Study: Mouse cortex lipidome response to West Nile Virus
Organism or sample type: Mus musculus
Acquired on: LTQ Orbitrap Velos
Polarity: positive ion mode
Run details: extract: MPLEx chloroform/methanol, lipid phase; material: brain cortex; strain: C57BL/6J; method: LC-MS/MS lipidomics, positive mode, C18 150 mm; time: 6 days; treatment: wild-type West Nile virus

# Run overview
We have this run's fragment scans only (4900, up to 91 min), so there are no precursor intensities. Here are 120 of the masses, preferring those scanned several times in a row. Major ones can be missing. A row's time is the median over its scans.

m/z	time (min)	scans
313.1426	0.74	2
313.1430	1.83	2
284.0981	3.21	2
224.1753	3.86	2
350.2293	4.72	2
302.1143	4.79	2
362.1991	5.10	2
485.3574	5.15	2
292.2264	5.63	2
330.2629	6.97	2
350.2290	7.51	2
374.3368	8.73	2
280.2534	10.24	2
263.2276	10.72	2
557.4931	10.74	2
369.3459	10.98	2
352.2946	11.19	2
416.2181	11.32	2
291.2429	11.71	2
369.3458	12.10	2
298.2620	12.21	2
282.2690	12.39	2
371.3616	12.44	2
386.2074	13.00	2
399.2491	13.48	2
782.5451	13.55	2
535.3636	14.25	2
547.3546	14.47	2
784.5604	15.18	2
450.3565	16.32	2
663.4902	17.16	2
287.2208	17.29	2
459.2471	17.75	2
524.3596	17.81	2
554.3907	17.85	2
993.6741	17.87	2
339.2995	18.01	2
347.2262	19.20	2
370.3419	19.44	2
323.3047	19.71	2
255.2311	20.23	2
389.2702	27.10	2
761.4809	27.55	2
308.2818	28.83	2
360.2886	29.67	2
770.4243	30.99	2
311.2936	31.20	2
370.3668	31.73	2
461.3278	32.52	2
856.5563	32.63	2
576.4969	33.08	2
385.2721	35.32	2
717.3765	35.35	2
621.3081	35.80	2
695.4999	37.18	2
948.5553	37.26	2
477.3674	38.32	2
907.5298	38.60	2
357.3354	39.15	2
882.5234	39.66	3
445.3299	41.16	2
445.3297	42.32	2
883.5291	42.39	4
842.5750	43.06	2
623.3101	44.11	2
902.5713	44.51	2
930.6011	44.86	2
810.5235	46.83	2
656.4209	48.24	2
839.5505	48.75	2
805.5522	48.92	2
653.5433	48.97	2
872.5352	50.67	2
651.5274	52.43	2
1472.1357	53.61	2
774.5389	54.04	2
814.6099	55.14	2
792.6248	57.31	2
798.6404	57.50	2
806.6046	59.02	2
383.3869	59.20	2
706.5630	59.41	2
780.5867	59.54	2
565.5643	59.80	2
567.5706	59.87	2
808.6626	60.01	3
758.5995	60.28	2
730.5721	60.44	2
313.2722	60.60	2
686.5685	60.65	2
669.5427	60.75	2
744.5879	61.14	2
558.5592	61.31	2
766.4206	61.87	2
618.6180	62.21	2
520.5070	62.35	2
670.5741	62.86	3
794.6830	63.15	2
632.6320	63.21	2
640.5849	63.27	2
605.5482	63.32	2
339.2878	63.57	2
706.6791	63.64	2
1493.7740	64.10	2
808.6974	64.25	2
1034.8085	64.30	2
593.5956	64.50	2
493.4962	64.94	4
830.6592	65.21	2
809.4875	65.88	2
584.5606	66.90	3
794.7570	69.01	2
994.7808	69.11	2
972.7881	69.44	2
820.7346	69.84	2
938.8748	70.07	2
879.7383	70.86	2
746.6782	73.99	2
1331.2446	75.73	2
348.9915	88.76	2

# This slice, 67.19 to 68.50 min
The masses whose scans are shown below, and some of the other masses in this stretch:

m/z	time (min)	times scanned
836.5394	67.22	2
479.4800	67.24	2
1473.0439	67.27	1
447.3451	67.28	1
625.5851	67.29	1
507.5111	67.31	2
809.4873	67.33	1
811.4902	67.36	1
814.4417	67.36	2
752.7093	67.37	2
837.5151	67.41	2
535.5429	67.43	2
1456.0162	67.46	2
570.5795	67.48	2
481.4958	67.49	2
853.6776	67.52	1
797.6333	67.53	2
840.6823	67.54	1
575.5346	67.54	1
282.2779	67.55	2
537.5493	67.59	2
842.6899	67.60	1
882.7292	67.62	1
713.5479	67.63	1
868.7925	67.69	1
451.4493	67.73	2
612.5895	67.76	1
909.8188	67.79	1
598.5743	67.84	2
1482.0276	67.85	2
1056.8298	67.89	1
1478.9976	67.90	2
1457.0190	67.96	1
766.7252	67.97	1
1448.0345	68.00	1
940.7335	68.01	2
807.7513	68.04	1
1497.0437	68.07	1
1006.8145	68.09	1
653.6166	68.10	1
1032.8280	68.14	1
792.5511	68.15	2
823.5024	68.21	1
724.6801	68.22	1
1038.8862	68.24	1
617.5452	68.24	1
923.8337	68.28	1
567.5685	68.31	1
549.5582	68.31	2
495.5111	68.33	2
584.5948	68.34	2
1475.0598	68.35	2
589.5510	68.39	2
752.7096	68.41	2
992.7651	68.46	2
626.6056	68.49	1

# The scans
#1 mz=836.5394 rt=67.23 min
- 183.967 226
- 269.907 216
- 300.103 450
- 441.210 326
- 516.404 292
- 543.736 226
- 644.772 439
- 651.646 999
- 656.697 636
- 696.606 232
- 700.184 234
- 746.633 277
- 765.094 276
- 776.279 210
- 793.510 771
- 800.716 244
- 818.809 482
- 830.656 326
The ion is C46H79NO10P+. A better scan would help confirm this.

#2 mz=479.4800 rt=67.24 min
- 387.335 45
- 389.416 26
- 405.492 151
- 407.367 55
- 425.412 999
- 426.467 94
Best ion formula, uncertain: C32H63O2+. A better scan would help confirm this. Much of the strong signal is not assigned to this ion.

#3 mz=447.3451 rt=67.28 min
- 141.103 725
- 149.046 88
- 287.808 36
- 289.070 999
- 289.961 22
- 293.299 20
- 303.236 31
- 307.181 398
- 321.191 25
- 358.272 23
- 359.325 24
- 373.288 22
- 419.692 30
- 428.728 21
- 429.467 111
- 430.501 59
Best ion formula, uncertain: C28H47O4+. A better scan would help confirm this. Much of the strong signal is not assigned to this ion.

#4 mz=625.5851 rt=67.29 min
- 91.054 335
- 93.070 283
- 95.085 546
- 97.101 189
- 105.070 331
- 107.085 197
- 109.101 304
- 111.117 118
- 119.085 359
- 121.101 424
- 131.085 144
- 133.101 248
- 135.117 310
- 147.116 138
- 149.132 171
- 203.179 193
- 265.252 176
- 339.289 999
Best ion formula, uncertain: C38H77N2O4+. A better scan would help confirm this. Estimated probability 0.68.
Assigned peaks: 339.289 = C21H39O3+ | 265.252 = C18H33O+ | 203.179 = C15H23+ | 149.132 = C11H17+ | 147.116 = C11H15+ | 135.117 = C10H15+ | 133.101 = C10H13+ | 131.085 = C10H11+ | 121.101 = C9H13+ | 119.085 = C9H11+ | 111.117 = C8H15+ | 109.101 = C8H13+ | 107.085 = C8H11+ | 105.070 = C8H9+ | 97.101 = C7H13+ | 95.085 = C7H11+ | 93.070 = C7H9+ | 91.054 = C7H7+

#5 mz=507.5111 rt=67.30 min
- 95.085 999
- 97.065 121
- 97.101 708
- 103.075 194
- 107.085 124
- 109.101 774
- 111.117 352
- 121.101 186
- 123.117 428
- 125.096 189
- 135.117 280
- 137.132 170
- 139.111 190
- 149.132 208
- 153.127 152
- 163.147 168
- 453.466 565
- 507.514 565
Best ion formula, uncertain: C34H67O2+. Estimated probability 0.52.
Assigned peaks: 507.514 = C34H67O2+ precursor | 453.466 = C30H61O2+ loss of C4H6 | 163.147 = C12H19+ | 153.127 = C10H17O+ | 149.132 = C11H17+ | 139.111 = C9H15O+ | 137.132 = C10H17+ | 135.117 = C10H15+ | 125.096 = C8H13O+ | 123.117 = C9H15+ | 121.101 = C9H13+ | 111.117 = C8H15+ | 109.101 = C8H13+ | 107.085 = C8H11+ | 103.075 = C5H11O2+ | 97.101 = C7H13+ | 97.065 = C6H9O+ | 95.085 = C7H11+

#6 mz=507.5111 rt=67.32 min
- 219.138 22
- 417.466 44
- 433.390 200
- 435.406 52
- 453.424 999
Best ion formula, uncertain: C34H67O2+. A better scan would help confirm this. Much of the strong signal is not assigned to this ion.

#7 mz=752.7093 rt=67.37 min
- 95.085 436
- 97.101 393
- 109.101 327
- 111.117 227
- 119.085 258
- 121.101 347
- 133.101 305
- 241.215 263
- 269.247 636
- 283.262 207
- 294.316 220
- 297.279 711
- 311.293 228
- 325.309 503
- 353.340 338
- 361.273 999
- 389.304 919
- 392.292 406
Best ion formula, uncertain: C47H94NO5+. A better scan would help confirm this. Estimated probability 0.72.
Assigned peaks: 389.304 = C25H41O3+ | 361.273 = C23H37O3+ | 353.340 = C23H45O2+ | 325.309 = C21H41O2+ | 311.293 = C20H39O2+ | 297.279 = C19H37O2+ | 294.316 = C20H40N+ | 283.262 = C18H35O2+ | 269.247 = C17H33O2+ | 241.215 = C15H29O2+ | 133.101 = C10H13+ | 121.101 = C9H13+ | 119.085 = C9H11+ | 111.117 = C8H15+ | 109.101 = C8H13+ | 97.101 = C7H13+ | 95.085 = C7H11+

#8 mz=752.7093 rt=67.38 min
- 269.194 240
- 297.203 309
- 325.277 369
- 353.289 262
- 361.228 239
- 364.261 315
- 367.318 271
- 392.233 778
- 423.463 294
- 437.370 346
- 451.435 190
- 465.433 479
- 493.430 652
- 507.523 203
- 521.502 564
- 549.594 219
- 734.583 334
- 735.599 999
Best ion formula, uncertain: C47H94NO5+.

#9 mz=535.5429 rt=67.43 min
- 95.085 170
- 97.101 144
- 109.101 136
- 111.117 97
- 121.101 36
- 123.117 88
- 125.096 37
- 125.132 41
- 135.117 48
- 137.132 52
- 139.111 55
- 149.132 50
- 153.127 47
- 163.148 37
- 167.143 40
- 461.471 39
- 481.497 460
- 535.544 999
Reads as inorganic or metal-containing ion. A better scan would help confirm this. Estimated probability 0.78.

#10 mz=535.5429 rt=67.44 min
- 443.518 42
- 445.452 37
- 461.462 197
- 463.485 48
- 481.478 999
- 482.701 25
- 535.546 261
Reads as inorganic or metal-containing ion. A better scan would help confirm this. Estimated probability 0.78.

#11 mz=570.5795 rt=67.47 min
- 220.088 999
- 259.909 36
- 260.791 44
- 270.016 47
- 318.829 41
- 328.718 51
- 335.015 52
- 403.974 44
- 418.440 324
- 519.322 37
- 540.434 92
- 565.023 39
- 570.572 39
Best ion formula, uncertain: C36H76NO3+. A better scan would help confirm this.

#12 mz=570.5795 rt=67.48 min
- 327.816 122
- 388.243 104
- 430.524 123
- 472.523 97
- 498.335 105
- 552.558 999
Reads as inorganic or metal-containing ion. Estimated probability 0.65.

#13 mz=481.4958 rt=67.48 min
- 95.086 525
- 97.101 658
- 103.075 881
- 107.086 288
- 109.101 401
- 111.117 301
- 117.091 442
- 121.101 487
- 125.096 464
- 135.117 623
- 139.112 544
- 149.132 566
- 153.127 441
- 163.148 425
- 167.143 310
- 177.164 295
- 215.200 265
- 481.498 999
Best ion formula, uncertain: C32H65O2+. Estimated probability 0.81. Class: Fatty Acyls.
Assigned peaks: 481.498 = C32H65O2+ precursor | 215.200 = C13H27O2+ | 177.164 = C13H21+ | 167.143 = C11H19O+ | 163.148 = C12H19+ | 153.127 = C10H17O+ | 149.132 = C11H17+ | 139.112 = C9H15O+ | 135.117 = C10H15+ | 125.096 = C8H13O+ | 121.101 = C9H13+ | 117.091 = C6H13O2+ | 111.117 = C8H15+ | 109.101 = C8H13+ | 107.086 = C8H11+ | 103.075 = C5H11O2+ | 97.101 = C7H13+ | 95.086 = C7H11+

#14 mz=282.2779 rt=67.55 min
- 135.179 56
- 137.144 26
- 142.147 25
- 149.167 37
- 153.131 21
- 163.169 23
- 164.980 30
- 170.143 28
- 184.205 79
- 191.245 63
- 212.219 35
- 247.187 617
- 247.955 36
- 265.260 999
Best ion formula, uncertain: C18H36NO+. Much of the strong signal is not assigned to this ion.

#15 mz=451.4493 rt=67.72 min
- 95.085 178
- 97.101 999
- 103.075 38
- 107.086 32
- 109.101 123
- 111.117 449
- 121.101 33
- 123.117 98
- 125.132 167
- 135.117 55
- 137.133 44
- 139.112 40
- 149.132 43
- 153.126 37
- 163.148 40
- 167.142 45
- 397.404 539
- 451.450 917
Tentative formulas, best first: C30H59O2+, score 0.88. If C30H59O2+: assigned ions: 397.404 C26H53O2+, 167.142 C11H19O+, 149.132 C11H17+, 139.112 C9H15O+, 137.133 C10H17+, 135.117 C10H15+, 125.132 C9H17+, 123.117 C9H15+, 111.117 C8H15+, 109.101 C8H13+, 97.101 C7H13+, 95.085 C7H11+.

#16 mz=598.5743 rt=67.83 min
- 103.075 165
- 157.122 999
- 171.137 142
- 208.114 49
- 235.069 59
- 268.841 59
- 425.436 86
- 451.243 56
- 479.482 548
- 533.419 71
Best ion formula, uncertain: C37H76NO4+. Estimated probability 0.71.
Assigned peaks: 479.482 = C32H63O2+ | 425.436 = C28H57O2+ | 171.137 = C10H19O2+ | 157.122 = C9H17O2+ | 103.075 = C5H11O2+

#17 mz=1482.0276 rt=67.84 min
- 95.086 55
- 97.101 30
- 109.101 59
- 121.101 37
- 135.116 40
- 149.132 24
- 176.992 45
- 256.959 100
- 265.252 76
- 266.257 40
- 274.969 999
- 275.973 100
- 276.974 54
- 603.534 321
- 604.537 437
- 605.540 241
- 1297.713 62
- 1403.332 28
Best ion formula, uncertain: C81H150NaO17P2+. Estimated probability 0.77. Class: Glycerophospholipids. What was isolated is the M+2 isotope of that ion.

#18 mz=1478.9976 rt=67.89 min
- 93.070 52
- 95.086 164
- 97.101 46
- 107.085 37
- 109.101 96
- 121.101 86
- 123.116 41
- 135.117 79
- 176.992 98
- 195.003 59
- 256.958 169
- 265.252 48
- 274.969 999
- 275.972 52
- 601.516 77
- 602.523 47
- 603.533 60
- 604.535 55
Small ions: 135.117 C10H15+, 121.101 C9H13+, 109.101 C8H13+, 95.086 C7H11+, 93.070 C7H9+.

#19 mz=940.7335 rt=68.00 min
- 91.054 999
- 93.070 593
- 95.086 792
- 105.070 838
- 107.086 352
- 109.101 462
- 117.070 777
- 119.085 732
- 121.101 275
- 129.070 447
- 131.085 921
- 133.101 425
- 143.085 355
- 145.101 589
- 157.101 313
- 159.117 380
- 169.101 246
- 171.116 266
Likely formula C61H94O6 ([M+NH4]+, ion C61H98NO6+). Estimated probability 0.99. Class: Glycerolipids.
Assigned peaks: 171.116 = C13H15+ | 169.101 = C13H13+ | 159.117 = C12H15+ | 157.101 = C12H13+ | 145.101 = C11H13+ | 143.085 = C11H11+ | 133.101 = C10H13+ | 131.085 = C10H11+ | 129.070 = C10H9+ | 121.101 = C9H13+ | 119.085 = C9H11+ | 117.070 = C9H9+ | 109.101 = C8H13+ | 107.086 = C8H11+ | 105.070 = C8H9+ | 95.086 = C7H11+ | 93.070 = C7H9+ | 91.054 = C7H7+

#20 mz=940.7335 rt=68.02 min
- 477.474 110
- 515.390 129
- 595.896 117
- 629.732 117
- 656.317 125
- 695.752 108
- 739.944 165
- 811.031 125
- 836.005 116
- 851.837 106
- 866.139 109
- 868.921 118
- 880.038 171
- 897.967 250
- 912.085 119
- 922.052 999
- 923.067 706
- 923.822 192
Best ion formula, uncertain: C61H98NO6+.

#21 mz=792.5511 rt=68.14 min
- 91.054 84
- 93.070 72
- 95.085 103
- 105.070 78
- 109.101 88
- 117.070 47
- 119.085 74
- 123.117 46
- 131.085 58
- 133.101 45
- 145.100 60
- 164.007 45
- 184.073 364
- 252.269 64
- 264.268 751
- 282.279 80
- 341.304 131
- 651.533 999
The ion is C45H79NO8P+. Estimated probability 1.00. Class: Glycerophospholipids.
Assigned peaks: 341.304 = C21H41O3+ | 282.279 = C18H36NO+ | 264.268 = C18H34N+ | 252.269 = C17H34N+ | 184.073 = C5H15NO4P+ | 145.100 = C11H13+ | 133.101 = C10H13+ | 131.085 = C10H11+ | 123.117 = C9H15+ | 119.085 = C9H11+ | 117.070 = C9H9+ | 109.101 = C8H13+ | 105.070 = C8H9+ | 95.085 = C7H11+ | 93.070 = C7H9+ | 91.054 = C7H7+

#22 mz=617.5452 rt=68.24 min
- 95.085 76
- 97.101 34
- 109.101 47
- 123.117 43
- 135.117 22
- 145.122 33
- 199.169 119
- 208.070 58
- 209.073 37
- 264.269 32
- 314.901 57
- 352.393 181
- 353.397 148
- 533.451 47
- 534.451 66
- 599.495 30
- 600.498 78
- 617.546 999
Best ion formula, uncertain: C38H74NaO4+. Another ion of the same compound would help confirm this.

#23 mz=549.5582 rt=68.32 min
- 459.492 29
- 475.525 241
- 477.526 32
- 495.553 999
Best ion formula, uncertain: C37H73O2+. A better scan would help confirm this.

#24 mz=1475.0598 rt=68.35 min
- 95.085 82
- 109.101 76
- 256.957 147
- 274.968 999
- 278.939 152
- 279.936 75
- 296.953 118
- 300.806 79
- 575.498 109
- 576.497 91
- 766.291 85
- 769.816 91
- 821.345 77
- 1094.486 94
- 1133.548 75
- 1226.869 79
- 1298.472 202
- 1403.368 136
Best ion formula, uncertain: C81H154NO17P2+. Estimated probability 0.56.
Assigned peaks: 1226.869 = C68H126NO13P2+ | 256.957 = C4H4NO10P+• | 109.101 = C8H13+ | 95.085 = C7H11+

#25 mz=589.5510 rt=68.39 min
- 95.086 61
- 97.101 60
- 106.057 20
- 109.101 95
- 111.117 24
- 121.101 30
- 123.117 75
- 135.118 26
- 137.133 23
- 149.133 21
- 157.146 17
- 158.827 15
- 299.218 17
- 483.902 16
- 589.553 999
Best ion formula, uncertain: C37H74NaO3+. Another ion of the same compound would help confirm this. Estimated probability 0.77.
Assigned peaks: 589.553 = C37H74NaO3+ precursor | 149.133 = C11H17+ | 137.133 = C10H17+ | 135.118 = C10H15+ | 123.117 = C9H15+ | 121.101 = C9H13+ | 111.117 = C8H15+ | 109.101 = C8H13+ | 97.101 = C7H13+ | 95.086 = C7H11+

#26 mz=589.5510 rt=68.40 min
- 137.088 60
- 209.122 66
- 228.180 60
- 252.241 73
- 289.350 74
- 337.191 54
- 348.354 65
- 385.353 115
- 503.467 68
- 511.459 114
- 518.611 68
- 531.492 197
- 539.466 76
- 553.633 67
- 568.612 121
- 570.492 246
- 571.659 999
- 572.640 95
Best ion formula, uncertain: C37H74NaO3+. Another ion of the same compound would help confirm this.

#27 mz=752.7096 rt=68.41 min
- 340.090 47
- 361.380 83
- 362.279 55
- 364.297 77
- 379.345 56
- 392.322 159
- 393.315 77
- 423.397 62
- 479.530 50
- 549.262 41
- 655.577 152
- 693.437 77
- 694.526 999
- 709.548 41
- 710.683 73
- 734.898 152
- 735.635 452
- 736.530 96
Best ion formula, uncertain: C47H94NO5+. Much of the strong signal is not assigned to this ion.

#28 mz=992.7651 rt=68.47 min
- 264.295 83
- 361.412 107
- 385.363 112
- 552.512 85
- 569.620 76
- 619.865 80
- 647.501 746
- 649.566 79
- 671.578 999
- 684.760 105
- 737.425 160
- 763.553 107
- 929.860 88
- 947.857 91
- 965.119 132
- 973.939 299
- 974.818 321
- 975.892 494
Best ion formula, uncertain: C65H102NO6+.
Assigned peaks: 763.553 = C51H73NO4+• | 671.578 = C47H75O2+ | 647.501 = C43H67O4+ | 552.512 = C38H66NO+

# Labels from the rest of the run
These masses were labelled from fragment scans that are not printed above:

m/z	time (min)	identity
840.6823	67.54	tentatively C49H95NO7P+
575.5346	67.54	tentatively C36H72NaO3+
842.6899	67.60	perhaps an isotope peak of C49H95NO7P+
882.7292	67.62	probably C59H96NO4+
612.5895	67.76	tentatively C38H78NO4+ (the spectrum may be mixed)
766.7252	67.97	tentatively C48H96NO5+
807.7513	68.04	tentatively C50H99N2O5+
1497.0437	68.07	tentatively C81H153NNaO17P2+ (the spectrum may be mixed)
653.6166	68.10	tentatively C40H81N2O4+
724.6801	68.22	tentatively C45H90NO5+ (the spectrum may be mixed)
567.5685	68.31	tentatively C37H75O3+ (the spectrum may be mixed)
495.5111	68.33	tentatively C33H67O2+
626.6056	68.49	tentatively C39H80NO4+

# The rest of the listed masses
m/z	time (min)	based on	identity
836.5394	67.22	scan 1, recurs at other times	probably C46H79NO10P+ (perhaps background, or a peak's tail)
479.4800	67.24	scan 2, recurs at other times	tentatively C32H63O2+ (the spectrum may be mixed) (perhaps background, or a peak's tail)
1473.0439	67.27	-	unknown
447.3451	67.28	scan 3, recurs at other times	tentatively C28H47O4+ (the spectrum may be mixed) (perhaps background, or a peak's tail)
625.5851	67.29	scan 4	tentatively C38H77N2O4+
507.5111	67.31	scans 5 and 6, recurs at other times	tentatively C34H67O2+ (perhaps background, or a peak's tail)
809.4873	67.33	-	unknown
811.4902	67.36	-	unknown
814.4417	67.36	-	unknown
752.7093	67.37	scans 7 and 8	tentatively C47H94NO5+
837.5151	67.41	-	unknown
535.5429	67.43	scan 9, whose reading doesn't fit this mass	unknown
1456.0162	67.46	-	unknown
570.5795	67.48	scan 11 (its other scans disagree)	tentatively C36H76NO3+
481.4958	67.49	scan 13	tentatively C32H65O2+
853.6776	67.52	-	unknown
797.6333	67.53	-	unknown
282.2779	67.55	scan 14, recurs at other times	tentatively C18H36NO+ (the spectrum may be mixed) (perhaps background, or a peak's tail)
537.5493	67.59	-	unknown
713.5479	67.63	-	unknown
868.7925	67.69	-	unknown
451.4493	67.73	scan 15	unknown
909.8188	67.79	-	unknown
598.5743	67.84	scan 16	tentatively C37H76NO4+
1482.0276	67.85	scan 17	perhaps an isotope peak of C81H150NaO17P2+
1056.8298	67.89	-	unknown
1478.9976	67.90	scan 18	unknown
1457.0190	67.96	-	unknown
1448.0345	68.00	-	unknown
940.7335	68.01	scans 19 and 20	probably C61H94O6 [M+NH4]+
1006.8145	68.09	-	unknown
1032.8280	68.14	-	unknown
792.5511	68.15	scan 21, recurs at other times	C45H79NO8P+ (perhaps background, or a peak's tail)
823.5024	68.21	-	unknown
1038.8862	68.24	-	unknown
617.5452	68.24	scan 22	tentatively C38H74NaO4+
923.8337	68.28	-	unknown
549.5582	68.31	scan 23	tentatively C37H73O2+
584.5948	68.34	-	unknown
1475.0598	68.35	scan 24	tentatively C81H154NO17P2+
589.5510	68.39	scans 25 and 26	tentatively C37H74NaO3+
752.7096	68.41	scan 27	tentatively C47H94NO5+ (the spectrum may be mixed)
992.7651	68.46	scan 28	tentatively C65H102NO6+